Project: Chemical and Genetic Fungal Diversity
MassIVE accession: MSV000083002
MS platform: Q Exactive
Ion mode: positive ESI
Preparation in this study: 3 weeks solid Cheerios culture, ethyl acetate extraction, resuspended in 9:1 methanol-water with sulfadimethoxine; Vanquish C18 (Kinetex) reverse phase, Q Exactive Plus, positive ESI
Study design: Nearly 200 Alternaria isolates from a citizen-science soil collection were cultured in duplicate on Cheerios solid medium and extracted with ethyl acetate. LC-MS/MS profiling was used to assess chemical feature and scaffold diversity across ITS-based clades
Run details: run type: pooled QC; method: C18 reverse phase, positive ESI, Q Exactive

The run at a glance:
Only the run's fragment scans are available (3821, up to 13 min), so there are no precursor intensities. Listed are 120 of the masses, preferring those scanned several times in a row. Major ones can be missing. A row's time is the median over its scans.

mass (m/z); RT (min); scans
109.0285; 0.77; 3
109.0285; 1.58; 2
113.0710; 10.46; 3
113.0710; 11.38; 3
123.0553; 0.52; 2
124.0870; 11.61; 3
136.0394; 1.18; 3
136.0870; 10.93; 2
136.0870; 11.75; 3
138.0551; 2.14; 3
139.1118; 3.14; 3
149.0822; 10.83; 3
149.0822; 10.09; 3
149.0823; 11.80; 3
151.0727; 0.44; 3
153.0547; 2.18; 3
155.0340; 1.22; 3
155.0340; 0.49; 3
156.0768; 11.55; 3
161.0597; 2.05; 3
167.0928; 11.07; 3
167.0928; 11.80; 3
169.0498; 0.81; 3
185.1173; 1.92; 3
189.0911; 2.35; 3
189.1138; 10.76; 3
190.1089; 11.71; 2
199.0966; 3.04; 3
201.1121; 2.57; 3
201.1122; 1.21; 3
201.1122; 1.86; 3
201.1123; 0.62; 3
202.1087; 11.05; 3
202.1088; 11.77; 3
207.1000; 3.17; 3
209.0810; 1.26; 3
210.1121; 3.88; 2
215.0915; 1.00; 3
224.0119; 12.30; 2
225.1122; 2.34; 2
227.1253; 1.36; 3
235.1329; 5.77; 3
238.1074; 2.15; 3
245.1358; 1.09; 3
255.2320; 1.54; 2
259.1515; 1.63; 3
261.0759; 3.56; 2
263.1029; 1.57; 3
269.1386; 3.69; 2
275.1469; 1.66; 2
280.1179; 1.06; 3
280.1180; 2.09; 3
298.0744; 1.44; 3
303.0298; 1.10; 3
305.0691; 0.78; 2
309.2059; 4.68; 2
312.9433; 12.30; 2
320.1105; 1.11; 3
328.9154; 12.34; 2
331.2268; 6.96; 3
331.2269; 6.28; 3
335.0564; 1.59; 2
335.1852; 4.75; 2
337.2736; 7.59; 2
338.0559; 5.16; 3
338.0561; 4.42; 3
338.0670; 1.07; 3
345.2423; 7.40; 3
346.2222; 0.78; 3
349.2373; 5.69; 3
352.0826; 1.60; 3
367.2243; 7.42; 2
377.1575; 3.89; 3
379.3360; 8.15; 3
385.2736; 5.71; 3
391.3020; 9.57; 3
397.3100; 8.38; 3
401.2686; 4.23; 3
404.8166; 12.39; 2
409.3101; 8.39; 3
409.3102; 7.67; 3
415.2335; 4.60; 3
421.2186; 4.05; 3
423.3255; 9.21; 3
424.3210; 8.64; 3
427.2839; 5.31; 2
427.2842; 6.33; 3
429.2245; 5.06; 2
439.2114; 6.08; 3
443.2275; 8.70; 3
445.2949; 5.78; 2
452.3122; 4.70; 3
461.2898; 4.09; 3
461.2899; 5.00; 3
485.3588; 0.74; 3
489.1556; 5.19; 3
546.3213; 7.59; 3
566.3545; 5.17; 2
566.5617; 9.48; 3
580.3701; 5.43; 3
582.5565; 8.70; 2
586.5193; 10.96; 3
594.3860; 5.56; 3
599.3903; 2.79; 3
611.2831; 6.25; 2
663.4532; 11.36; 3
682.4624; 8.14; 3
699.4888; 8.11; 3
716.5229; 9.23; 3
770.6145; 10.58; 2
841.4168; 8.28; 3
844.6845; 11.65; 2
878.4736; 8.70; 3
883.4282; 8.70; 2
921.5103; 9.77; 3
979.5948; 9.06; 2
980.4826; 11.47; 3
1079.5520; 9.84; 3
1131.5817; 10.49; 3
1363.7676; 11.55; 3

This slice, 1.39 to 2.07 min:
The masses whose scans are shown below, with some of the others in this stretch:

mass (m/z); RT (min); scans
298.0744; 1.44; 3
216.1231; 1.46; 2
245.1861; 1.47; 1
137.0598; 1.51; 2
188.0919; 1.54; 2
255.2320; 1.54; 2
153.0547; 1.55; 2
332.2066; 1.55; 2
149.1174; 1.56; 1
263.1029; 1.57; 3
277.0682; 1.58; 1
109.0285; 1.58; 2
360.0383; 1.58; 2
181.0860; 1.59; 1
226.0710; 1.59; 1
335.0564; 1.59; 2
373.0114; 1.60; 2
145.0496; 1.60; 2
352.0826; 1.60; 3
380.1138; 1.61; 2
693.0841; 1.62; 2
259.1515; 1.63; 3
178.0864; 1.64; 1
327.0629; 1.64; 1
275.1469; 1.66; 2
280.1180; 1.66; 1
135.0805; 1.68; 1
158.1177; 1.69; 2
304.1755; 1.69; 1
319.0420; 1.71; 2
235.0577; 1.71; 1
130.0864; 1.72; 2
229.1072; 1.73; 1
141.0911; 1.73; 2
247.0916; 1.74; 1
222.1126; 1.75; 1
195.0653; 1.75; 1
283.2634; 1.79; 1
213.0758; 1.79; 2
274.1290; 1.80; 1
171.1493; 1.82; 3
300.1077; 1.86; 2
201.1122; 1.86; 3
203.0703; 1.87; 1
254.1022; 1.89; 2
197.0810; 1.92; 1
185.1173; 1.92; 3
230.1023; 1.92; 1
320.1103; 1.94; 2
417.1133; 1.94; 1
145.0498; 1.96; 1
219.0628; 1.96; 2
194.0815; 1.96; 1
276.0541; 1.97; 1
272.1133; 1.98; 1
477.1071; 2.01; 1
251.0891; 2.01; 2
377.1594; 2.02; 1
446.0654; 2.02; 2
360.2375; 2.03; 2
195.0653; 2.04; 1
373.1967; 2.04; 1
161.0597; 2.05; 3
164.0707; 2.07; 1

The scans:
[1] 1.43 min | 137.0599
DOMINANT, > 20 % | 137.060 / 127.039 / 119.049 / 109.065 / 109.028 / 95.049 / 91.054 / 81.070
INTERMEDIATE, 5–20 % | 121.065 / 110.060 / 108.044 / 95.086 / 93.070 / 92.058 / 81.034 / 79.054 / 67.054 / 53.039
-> Composition C8H9O2+; not identified further.
Peak formulas, by exact mass: 137.060 precursor; 119.049 C8H7O+; 109.065 C7H9O+; 109.028 C6H5O2+; 95.049 C6H7O+; 93.070 C7H9+; 91.054 C7H7+; 81.070 C6H9+; 81.034 C5H5O+; 79.054 C6H7+; 67.054 C5H7+; 53.039 C4H5+

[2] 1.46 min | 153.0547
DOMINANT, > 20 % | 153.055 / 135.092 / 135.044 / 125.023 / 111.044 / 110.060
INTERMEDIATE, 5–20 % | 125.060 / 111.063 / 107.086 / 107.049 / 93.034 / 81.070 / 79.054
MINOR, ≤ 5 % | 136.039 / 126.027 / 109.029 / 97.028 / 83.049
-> Composition C8H9O3+; not identified further.
Peak formulas, by exact mass: 153.055 precursor; 135.044 C8H7O2+; 125.060 C7H9O2+; 125.023 C6H5O3+; 111.044 C6H7O2+; 109.029 C6H5O2+; 107.049 C7H7O+; 97.028 C5H5O2+; 93.034 C6H5O+; 83.049 C5H7O+; 81.070 C6H9+; 79.054 C6H7+

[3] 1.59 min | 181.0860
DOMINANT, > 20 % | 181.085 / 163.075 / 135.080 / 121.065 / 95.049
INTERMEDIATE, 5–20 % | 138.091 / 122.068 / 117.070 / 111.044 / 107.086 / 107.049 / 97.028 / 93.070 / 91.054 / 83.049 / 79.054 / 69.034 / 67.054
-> Composition C10H13O3+; not identified further.
Peak formulas, by exact mass: 181.085 precursor; 163.075 C10H11O2+; 135.080 C9H11O+; 121.065 C8H9O+; 117.070 C9H9+; 111.044 C6H7O2+; 107.086 C8H11+; 107.049 C7H7O+; 97.028 C5H5O2+; 95.049 C6H7O+; 93.070 C7H9+; 91.054 C7H7+; 83.049 C5H7O+; 79.054 C6H7+; 69.034 C4H5O+; 67.054 C5H7+

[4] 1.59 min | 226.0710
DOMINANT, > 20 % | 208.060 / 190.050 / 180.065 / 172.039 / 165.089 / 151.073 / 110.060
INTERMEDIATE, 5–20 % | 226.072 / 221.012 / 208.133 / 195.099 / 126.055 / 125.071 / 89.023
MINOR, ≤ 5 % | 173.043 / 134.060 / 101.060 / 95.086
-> Ion C10H12NO5+, likely [M+H]+ of C10H11NO5; structure open.
Peak formulas, by exact mass: 226.072 precursor; 208.060 C10H10NO4+; 190.050 C10H8NO3+; 180.065 C9H10NO3+; 172.039 C10H6NO2+; 134.060 C8H8NO+; 126.055 C6H8NO2+; 110.060 C6H8NO+; 101.060 C5H9O2+; 95.086 C7H11+; 89.023 C3H5O3+
Chance of each structure for C10H11NO5 [M+H]+: O=C(O)CC(O)C(=O)Nc1ccccc1O (in silico) 0.07; O=C(CC(O)C(=O)O)Nc1ccccc1O (in silico) 0.03; none of these 0.90

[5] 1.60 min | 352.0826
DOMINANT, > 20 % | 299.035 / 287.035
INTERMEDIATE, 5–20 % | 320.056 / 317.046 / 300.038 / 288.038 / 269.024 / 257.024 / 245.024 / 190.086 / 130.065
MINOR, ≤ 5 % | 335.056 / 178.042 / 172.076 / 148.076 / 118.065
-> Tentatively CC(=O)Nc1ccc(C(O)C(CO)NC(=O)C(Cl)Cl)cc1 (C13H16Cl2N2O4, [M+NH4]+).
Peak formulas, by exact mass: 320.056 C12H16Cl2N3O3+; 317.046 C13H15Cl2N2O3+; 299.035 C13H13Cl2N2O2+; 287.035 C12H13Cl2N2O2+; 269.024 C12H11Cl2N2O+; 257.024 C11H11Cl2N2O+; 245.024 C10H11Cl2N2O+; 190.086 C11H12NO2+; 178.042 C10H9ClN+; 130.065 C9H8N+; 118.065 C8H8N+
Chance of each structure for C13H16Cl2N2O4 [M+NH4]+: CC(=O)Nc1ccc(C(O)C(CO)NC(=O)C(Cl)Cl)cc1 0.67; CC(=O)Nc1cccc(C(O)C(CO)NC(=O)C(Cl)Cl)c1 (in silico) 0.03; none of these 0.30

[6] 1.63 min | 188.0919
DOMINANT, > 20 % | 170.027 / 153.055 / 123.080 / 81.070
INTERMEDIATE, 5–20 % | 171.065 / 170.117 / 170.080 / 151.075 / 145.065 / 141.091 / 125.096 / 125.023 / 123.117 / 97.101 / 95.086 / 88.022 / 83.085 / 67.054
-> Ion C8H14NO4+, likely [M+NH4]+ of C8H10O4; structure open.
Peak formulas, by exact mass: 171.065 C8H11O4+; 170.080 C8H12NO3+; 153.055 C8H9O3+; 125.023 C6H5O3+; 97.101 C7H13+; 95.086 C7H11+; 83.085 C6H11+; 81.070 C6H9+; 67.054 C5H7+

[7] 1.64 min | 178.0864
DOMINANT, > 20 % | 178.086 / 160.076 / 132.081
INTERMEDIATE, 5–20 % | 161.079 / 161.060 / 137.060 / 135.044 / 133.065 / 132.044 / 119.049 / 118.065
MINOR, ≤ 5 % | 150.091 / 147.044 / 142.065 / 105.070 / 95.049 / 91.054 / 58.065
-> Composition C10H12NO2+; not identified further.
Peak formulas, by exact mass: 178.086 precursor; 161.060 C10H9O2+; 160.076 C10H10NO+; 147.044 C9H7O2+; 137.060 C8H9O2+; 135.044 C8H7O2+; 133.065 C9H9O+; 132.081 C9H10N+; 132.044 C8H6NO+; 119.049 C8H7O+; 118.065 C8H8N+; 105.070 C8H9+; 95.049 C6H7O+; 58.065 C3H8N+
Chance of each structure for C10H11NO2 [M+H]+: 5-Hydroxytryptophol, OCCc1c[nH]c2ccc(O)cc12 0.11; 2-(1H-indol-3-yl)ethane-1,1-diol, OC(O)Cc1c[nH]c2ccccc12 0.04; none of these 0.85

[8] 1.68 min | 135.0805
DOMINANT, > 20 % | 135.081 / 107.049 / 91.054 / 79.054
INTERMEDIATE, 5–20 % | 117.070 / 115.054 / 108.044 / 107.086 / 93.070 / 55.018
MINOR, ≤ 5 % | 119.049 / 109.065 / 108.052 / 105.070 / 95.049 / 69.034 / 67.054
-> Composition C9H11O+; not identified further.
Peak formulas, by exact mass: 135.081 precursor; 117.070 C9H9+; 107.086 C8H11+; 107.049 C7H7O+; 105.070 C8H9+; 95.049 C6H7O+; 93.070 C7H9+; 91.054 C7H7+; 79.054 C6H7+; 67.054 C5H7+; 55.018 C3H3O+

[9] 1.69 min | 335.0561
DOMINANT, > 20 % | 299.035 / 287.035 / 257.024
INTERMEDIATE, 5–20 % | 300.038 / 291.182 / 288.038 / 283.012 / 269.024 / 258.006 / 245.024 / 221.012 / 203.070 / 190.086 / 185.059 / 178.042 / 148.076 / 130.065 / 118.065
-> Appears at about the same time as scan 5, and the two masses fit one molecule, C13H16Cl2N2O4, as [M+NH4]+ there and [M+H]+ here. The ion is then C13H17Cl2N2O4+.
Peak formulas, by exact mass: 299.035 C13H13Cl2N2O2+; 287.035 C12H13Cl2N2O2+; 269.024 C12H11Cl2N2O+; 257.024 C11H11Cl2N2O+; 245.024 C10H11Cl2N2O+; 203.070 C12H11O3+; 190.086 C11H12NO2+; 185.059 C12H9O2+; 178.042 C10H9ClN+; 148.076 C9H10NO+; 130.065 C9H8N+; 118.065 C8H8N+
Chance of each structure for C13H16Cl2N2O4 [M+H]+: CC(=O)Nc1ccc(C(O)C(CO)NC(=O)C(Cl)Cl)cc1 0.44; none of these 0.56

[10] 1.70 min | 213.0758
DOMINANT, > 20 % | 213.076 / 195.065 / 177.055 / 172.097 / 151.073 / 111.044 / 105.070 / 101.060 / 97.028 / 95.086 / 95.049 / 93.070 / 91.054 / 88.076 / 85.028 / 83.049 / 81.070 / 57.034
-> Composition C10H13O5+; not identified further.
Peak formulas, by exact mass: 213.076 precursor; 195.065 C10H11O4+; 177.055 C10H9O3+; 111.044 C6H7O2+; 105.070 C8H9+; 101.060 C5H9O2+; 97.028 C5H5O2+; 95.086 C7H11+; 95.049 C6H7O+; 93.070 C7H9+; 91.054 C7H7+; 85.028 C4H5O2+; 83.049 C5H7O+; 81.070 C6H9+; 57.034 C3H5O+

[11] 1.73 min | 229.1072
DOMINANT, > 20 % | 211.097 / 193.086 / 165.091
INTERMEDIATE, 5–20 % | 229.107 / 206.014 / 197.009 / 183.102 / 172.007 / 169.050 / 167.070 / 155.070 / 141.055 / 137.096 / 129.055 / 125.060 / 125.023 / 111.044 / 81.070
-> Ion C11H17O5+, likely [M+H]+ of C11H16O5; structure open. Class: Pyrans.
Peak formulas, by exact mass: 229.107 precursor; 211.097 C11H15O4+; 193.086 C11H13O3+; 183.102 C10H15O3+; 169.050 C8H9O4+; 167.070 C9H11O3+; 165.091 C10H13O2+; 155.070 C8H11O3+; 141.055 C7H9O3+; 137.096 C9H13O+; 129.055 C6H9O3+; 125.060 C7H9O2+; 125.023 C6H5O3+; 111.044 C6H7O2+; 81.070 C6H9+

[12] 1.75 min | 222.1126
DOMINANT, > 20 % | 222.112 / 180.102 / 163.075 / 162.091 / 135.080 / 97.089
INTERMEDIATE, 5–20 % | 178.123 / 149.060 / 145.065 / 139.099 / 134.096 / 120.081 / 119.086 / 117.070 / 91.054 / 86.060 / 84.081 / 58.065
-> Composition C12H16NO3+; not identified further.
Peak formulas, by exact mass: 222.112 precursor; 180.102 C10H14NO2+; 178.123 C11H16NO+; 163.075 C10H11O2+; 162.091 C10H12NO+; 149.060 C9H9O2+; 145.065 C10H9O+; 135.080 C9H11O+; 134.096 C9H12N+; 120.081 C8H10N+; 119.086 C9H11+; 117.070 C9H9+; 91.054 C7H7+; 86.060 C4H8NO+; 84.081 C5H10N+; 58.065 C3H8N+

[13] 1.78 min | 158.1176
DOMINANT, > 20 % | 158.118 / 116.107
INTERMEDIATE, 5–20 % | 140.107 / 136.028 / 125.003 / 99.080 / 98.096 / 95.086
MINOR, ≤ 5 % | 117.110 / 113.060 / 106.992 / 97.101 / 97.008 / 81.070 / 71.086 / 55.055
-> Ion C8H16NO2+, likely [M+H]+ of C8H15NO2; structure open.
Peak formulas, by exact mass: 158.118 precursor; 140.107 C8H14NO+; 116.107 C6H14NO+; 113.060 C6H9O2+; 99.080 C6H11O+; 98.096 C6H12N+; 95.086 C7H11+; 81.070 C6H9+; 55.055 C4H7+

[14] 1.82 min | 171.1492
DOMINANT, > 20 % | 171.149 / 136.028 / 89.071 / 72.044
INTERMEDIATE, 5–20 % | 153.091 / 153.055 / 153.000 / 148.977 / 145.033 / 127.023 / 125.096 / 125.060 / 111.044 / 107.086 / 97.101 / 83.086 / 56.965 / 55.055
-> Ion C9H19N2O+, likely [M+H]+ of C9H18N2O; structure open.
Peak formulas, by exact mass: 171.149 precursor; 125.096 C8H13O+; 107.086 C8H11+; 97.101 C7H13+; 89.071 C3H9N2O+; 83.086 C6H11+; 72.044 C3H6NO+; 55.055 C4H7+

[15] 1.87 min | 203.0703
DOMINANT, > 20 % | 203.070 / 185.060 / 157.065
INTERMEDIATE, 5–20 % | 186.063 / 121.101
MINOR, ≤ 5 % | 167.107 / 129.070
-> Composition C12H11O3+; not identified further.
Peak formulas, by exact mass: 203.070 precursor; 185.060 C12H9O2+; 157.065 C11H9O+

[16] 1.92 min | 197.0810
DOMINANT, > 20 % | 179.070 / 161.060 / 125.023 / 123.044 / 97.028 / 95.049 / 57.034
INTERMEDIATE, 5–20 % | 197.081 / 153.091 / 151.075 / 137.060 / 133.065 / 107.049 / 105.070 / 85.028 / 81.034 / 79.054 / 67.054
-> Composition C10H13O4+; not identified further.
Peak formulas, by exact mass: 197.081 precursor; 179.070 C10H11O3+; 161.060 C10H9O2+; 153.091 C9H13O2+; 151.075 C9H11O2+; 137.060 C8H9O2+; 133.065 C9H9O+; 125.023 C6H5O3+; 123.044 C7H7O2+; 107.049 C7H7O+; 105.070 C8H9+; 97.028 C5H5O2+; 95.049 C6H7O+; 85.028 C4H5O2+; 81.034 C5H5O+; 79.054 C6H7+; 67.054 C5H7+; 57.034 C3H5O+

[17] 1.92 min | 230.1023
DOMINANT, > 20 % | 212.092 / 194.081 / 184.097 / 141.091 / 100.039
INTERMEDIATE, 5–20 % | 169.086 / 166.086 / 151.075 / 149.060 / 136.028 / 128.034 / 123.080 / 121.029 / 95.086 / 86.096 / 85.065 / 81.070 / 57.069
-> Composition C10H16NO5+; not identified further.
Peak formulas, by exact mass: 212.092 C10H14NO4+; 194.081 C10H12NO3+; 184.097 C9H14NO3+; 169.086 C9H13O3+; 166.086 C9H12NO2+; 151.075 C9H11O2+; 149.060 C9H9O2+; 141.091 C8H13O2+; 128.034 C5H6NO3+; 123.080 C8H11O+; 121.029 C7H5O2+; 100.039 C4H6NO2+; 95.086 C7H11+; 86.096 C5H12N+; 85.065 C5H9O+; 81.070 C6H9+; 57.069 C4H9+

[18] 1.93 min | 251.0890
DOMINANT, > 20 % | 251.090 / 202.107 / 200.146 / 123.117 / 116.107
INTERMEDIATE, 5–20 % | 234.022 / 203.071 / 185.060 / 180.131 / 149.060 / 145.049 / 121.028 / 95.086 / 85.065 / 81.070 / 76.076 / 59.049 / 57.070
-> Composition C11H16NaO5+; not identified further. This scan alone may not settle the call.

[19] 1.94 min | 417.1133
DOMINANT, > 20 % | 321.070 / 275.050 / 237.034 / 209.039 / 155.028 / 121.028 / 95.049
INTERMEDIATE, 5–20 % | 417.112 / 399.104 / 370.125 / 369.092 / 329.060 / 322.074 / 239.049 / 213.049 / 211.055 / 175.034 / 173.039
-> Reads as calcium adduct ion (CaC16H27NO7S+).

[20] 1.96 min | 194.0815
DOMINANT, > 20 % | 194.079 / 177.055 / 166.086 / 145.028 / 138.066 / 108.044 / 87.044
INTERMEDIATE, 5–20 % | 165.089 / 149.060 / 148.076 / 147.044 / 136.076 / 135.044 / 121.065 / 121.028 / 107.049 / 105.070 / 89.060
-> Composition C10H12NO3+; not identified further.
Peak formulas, by exact mass: 194.079 precursor; 177.055 C10H9O3+; 166.086 C9H12NO2+; 149.060 C9H9O2+; 148.076 C9H10NO+; 147.044 C9H7O2+; 145.028 C9H5O2+; 136.076 C8H10NO+; 135.044 C8H7O2+; 121.065 C8H9O+; 121.028 C7H5O2+; 108.044 C6H6NO+; 107.049 C7H7O+; 105.070 C8H9+; 89.060 C4H9O2+; 87.044 C4H7O2+

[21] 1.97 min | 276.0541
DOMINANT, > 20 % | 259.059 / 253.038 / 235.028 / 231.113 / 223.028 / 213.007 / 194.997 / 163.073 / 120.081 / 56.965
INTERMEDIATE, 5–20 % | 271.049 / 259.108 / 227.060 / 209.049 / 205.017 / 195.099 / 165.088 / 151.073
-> Likely metal adduct ion.

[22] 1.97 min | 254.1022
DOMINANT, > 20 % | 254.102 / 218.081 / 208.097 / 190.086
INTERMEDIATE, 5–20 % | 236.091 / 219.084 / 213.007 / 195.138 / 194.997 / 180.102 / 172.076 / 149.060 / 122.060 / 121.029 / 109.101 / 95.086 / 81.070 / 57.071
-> Composition C12H16NO5+; not identified further.
Peak formulas, by exact mass: 254.102 precursor; 236.091 C12H14NO4+; 218.081 C12H12NO3+; 208.097 C11H14NO3+; 190.086 C11H12NO2+; 180.102 C10H14NO2+; 172.076 C11H10NO+; 149.060 C9H9O2+; 122.060 C7H8NO+; 121.029 C7H5O2+; 109.101 C8H13+; 95.086 C7H11+; 81.070 C6H9+; 57.071 C4H9+

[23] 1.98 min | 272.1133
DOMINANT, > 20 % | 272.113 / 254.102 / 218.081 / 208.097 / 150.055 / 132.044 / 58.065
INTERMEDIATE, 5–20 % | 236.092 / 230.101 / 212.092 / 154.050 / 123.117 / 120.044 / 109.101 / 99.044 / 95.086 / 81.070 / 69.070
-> Ion C12H18NO6+, likely [M+H]+ of C12H17NO6; structure open.
Peak formulas, by exact mass: 272.113 precursor; 254.102 C12H16NO5+; 236.092 C12H14NO4+; 218.081 C12H12NO3+; 212.092 C10H14NO4+; 208.097 C11H14NO3+; 154.050 C7H8NO3+; 150.055 C8H8NO2+; 132.044 C8H6NO+; 123.117 C9H15+; 120.044 C7H6NO+; 109.101 C8H13+; 99.044 C5H7O2+; 95.086 C7H11+; 81.070 C6H9+; 69.070 C5H9+; 58.065 C3H8N+
Chance of each structure for C12H17NO6 [M+H]+: O=C(O)c1ccccc1NCC(O)C(O)C(O)CO 0.15; O=C(O)c1ccc(NCC(O)C(O)C(O)CO)cc1 (in silico) 0.03; none of these 0.82

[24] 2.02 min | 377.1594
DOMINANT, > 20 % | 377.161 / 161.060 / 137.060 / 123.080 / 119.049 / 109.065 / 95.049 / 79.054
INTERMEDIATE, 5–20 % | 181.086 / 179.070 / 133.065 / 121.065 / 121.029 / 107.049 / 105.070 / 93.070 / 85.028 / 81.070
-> Composition C20H25O7+; not identified further.
Peak formulas, by exact mass: 377.161 precursor; 181.086 C10H13O3+; 179.070 C10H11O3+; 161.060 C10H9O2+; 137.060 C8H9O2+; 133.065 C9H9O+; 123.080 C8H11O+; 121.065 C8H9O+; 121.029 C7H5O2+; 119.049 C8H7O+; 109.065 C7H9O+; 107.049 C7H7O+; 105.070 C8H9+; 95.049 C6H7O+; 93.070 C7H9+; 85.028 C4H5O2+; 81.070 C6H9+; 79.054 C6H7+

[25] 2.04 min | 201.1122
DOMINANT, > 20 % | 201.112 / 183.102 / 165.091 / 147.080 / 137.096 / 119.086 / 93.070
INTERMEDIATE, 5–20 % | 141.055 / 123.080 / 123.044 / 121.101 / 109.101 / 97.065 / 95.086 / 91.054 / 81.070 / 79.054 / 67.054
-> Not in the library, but it fragments like 3-(5,6-dihydroxyheptyl)-4-methyl-2H-furan-5-one (CC1=C(CCCCC(O)C(C)O)COC1=O) offset by -28.0313 = -C2H4. Likely C10H16O4, observed as [M+H]+. The scaffold is a hypothesis.
Peak formulas, by exact mass: 201.112 precursor; 183.102 C10H15O3+; 165.091 C10H13O2+; 147.080 C10H11O+; 141.055 C7H9O3+; 137.096 C9H13O+; 123.080 C8H11O+; 123.044 C7H7O2+; 121.101 C9H13+; 119.086 C9H11+; 109.101 C8H13+; 97.065 C6H9O+; 95.086 C7H11+; 93.070 C7H9+; 91.054 C7H7+; 81.070 C6H9+; 79.054 C6H7+; 67.054 C5H7+

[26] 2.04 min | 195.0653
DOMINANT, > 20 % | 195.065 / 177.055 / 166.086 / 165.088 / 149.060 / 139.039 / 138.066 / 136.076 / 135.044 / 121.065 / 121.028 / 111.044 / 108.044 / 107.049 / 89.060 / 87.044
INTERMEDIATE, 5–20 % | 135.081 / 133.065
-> Composition C10H11O4+; not identified further.
Peak formulas, by exact mass: 195.065 precursor; 177.055 C10H9O3+; 149.060 C9H9O2+; 139.039 C7H7O3+; 135.044 C8H7O2+; 133.065 C9H9O+; 121.065 C8H9O+; 121.028 C7H5O2+; 111.044 C6H7O2+; 107.049 C7H7O+; 87.044 C4H7O2+

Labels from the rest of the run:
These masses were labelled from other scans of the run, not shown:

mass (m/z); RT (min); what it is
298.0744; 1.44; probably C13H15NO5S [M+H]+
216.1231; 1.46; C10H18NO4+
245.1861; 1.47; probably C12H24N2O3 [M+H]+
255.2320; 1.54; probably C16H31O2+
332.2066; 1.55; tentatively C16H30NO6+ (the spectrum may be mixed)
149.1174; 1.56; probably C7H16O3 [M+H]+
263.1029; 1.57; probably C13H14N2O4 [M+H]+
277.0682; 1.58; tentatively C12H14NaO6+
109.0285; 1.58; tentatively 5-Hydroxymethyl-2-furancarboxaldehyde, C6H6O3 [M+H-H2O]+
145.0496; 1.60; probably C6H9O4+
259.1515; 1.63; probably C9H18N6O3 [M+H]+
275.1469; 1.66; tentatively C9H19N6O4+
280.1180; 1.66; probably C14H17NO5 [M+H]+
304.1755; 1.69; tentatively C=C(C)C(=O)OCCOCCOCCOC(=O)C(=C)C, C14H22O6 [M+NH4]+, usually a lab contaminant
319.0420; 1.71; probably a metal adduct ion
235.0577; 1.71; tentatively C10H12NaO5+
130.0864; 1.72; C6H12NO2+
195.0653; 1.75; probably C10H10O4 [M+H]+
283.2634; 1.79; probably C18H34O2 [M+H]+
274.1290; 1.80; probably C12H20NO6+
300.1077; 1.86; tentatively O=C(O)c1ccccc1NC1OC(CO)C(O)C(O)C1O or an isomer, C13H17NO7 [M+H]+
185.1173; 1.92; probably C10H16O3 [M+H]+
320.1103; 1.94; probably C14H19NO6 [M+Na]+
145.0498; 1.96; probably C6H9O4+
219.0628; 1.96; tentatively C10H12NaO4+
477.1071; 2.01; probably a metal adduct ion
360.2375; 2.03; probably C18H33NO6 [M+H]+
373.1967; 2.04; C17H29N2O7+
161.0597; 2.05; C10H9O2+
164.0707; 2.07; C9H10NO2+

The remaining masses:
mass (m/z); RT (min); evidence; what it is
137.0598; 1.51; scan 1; C8H9O2+
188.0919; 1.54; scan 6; probably C8H10O4 [M+NH4]+
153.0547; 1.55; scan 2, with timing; probably [M+H-H2O]+ of the molecule that gives 188.0919 (C8H10O4)
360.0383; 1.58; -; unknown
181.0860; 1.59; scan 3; C10H13O3+
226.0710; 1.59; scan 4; probably C10H11NO5 [M+H]+
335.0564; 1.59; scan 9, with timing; probably [M+H]+ of the molecule that gives 352.0826 (tentatively CC(=O)Nc1ccc(C(O)C(CO)NC(=O)C(Cl)Cl)cc1)
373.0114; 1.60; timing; probably [M+K]+ of the molecule that gives 352.0826 (tentatively CC(=O)Nc1ccc(C(O)C(CO)NC(=O)C(Cl)Cl)cc1)
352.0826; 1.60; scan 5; tentatively CC(=O)Nc1ccc(C(O)C(CO)NC(=O)C(Cl)Cl)cc1, C13H16Cl2N2O4 [M+NH4]+
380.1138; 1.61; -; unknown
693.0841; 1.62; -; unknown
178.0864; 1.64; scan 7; C10H12NO2+
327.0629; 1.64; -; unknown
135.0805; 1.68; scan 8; C9H11O+
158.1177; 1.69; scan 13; probably C8H15NO2 [M+H]+
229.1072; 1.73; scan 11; probably C11H16O5 [M+H]+
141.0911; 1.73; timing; probably [M+H-NH3]+ of the molecule that gives 158.1177 (C8H15NO2)
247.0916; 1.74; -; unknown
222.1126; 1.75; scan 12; C12H16NO3+
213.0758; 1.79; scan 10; C10H13O5+
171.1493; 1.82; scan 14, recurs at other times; probably C9H18N2O [M+H]+ (perhaps background, or a peak's tail)
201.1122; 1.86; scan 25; probably C10H16O4 [M+H]+
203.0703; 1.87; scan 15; C12H11O3+
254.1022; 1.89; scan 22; C12H16NO5+
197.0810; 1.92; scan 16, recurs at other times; C10H13O4+ (perhaps background, or a peak's tail)
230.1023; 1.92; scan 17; C10H16NO5+
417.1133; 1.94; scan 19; probably a calcium adduct ion
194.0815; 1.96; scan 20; C10H12NO3+
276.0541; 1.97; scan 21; probably a metal adduct ion
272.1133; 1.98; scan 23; probably C12H17NO6 [M+H]+
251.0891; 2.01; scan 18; probably C11H16NaO5+
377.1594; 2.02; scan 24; C20H25O7+
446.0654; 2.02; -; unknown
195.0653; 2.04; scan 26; C10H11O4+

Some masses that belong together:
- At 1.54 min, 2 masses probably come from one molecule, C8H10O4: 188.0919 [M+NH4]+ and 153.0547 [M+H-H2O]+.
- At 1.60 min, 3 masses probably come from one molecule, tentatively CC(=O)Nc1ccc(C(O)C(CO)NC(=O)C(Cl)Cl)cc1 (C13H16Cl2N2O4): 352.0826 [M+NH4]+, 335.0564 [M+H]+ and 373.0114 [M+K]+.
- At 1.69 min, 2 masses probably come from one molecule, C8H15NO2: 158.1177 [M+H]+ and 141.0911 [M+H-NH3]+.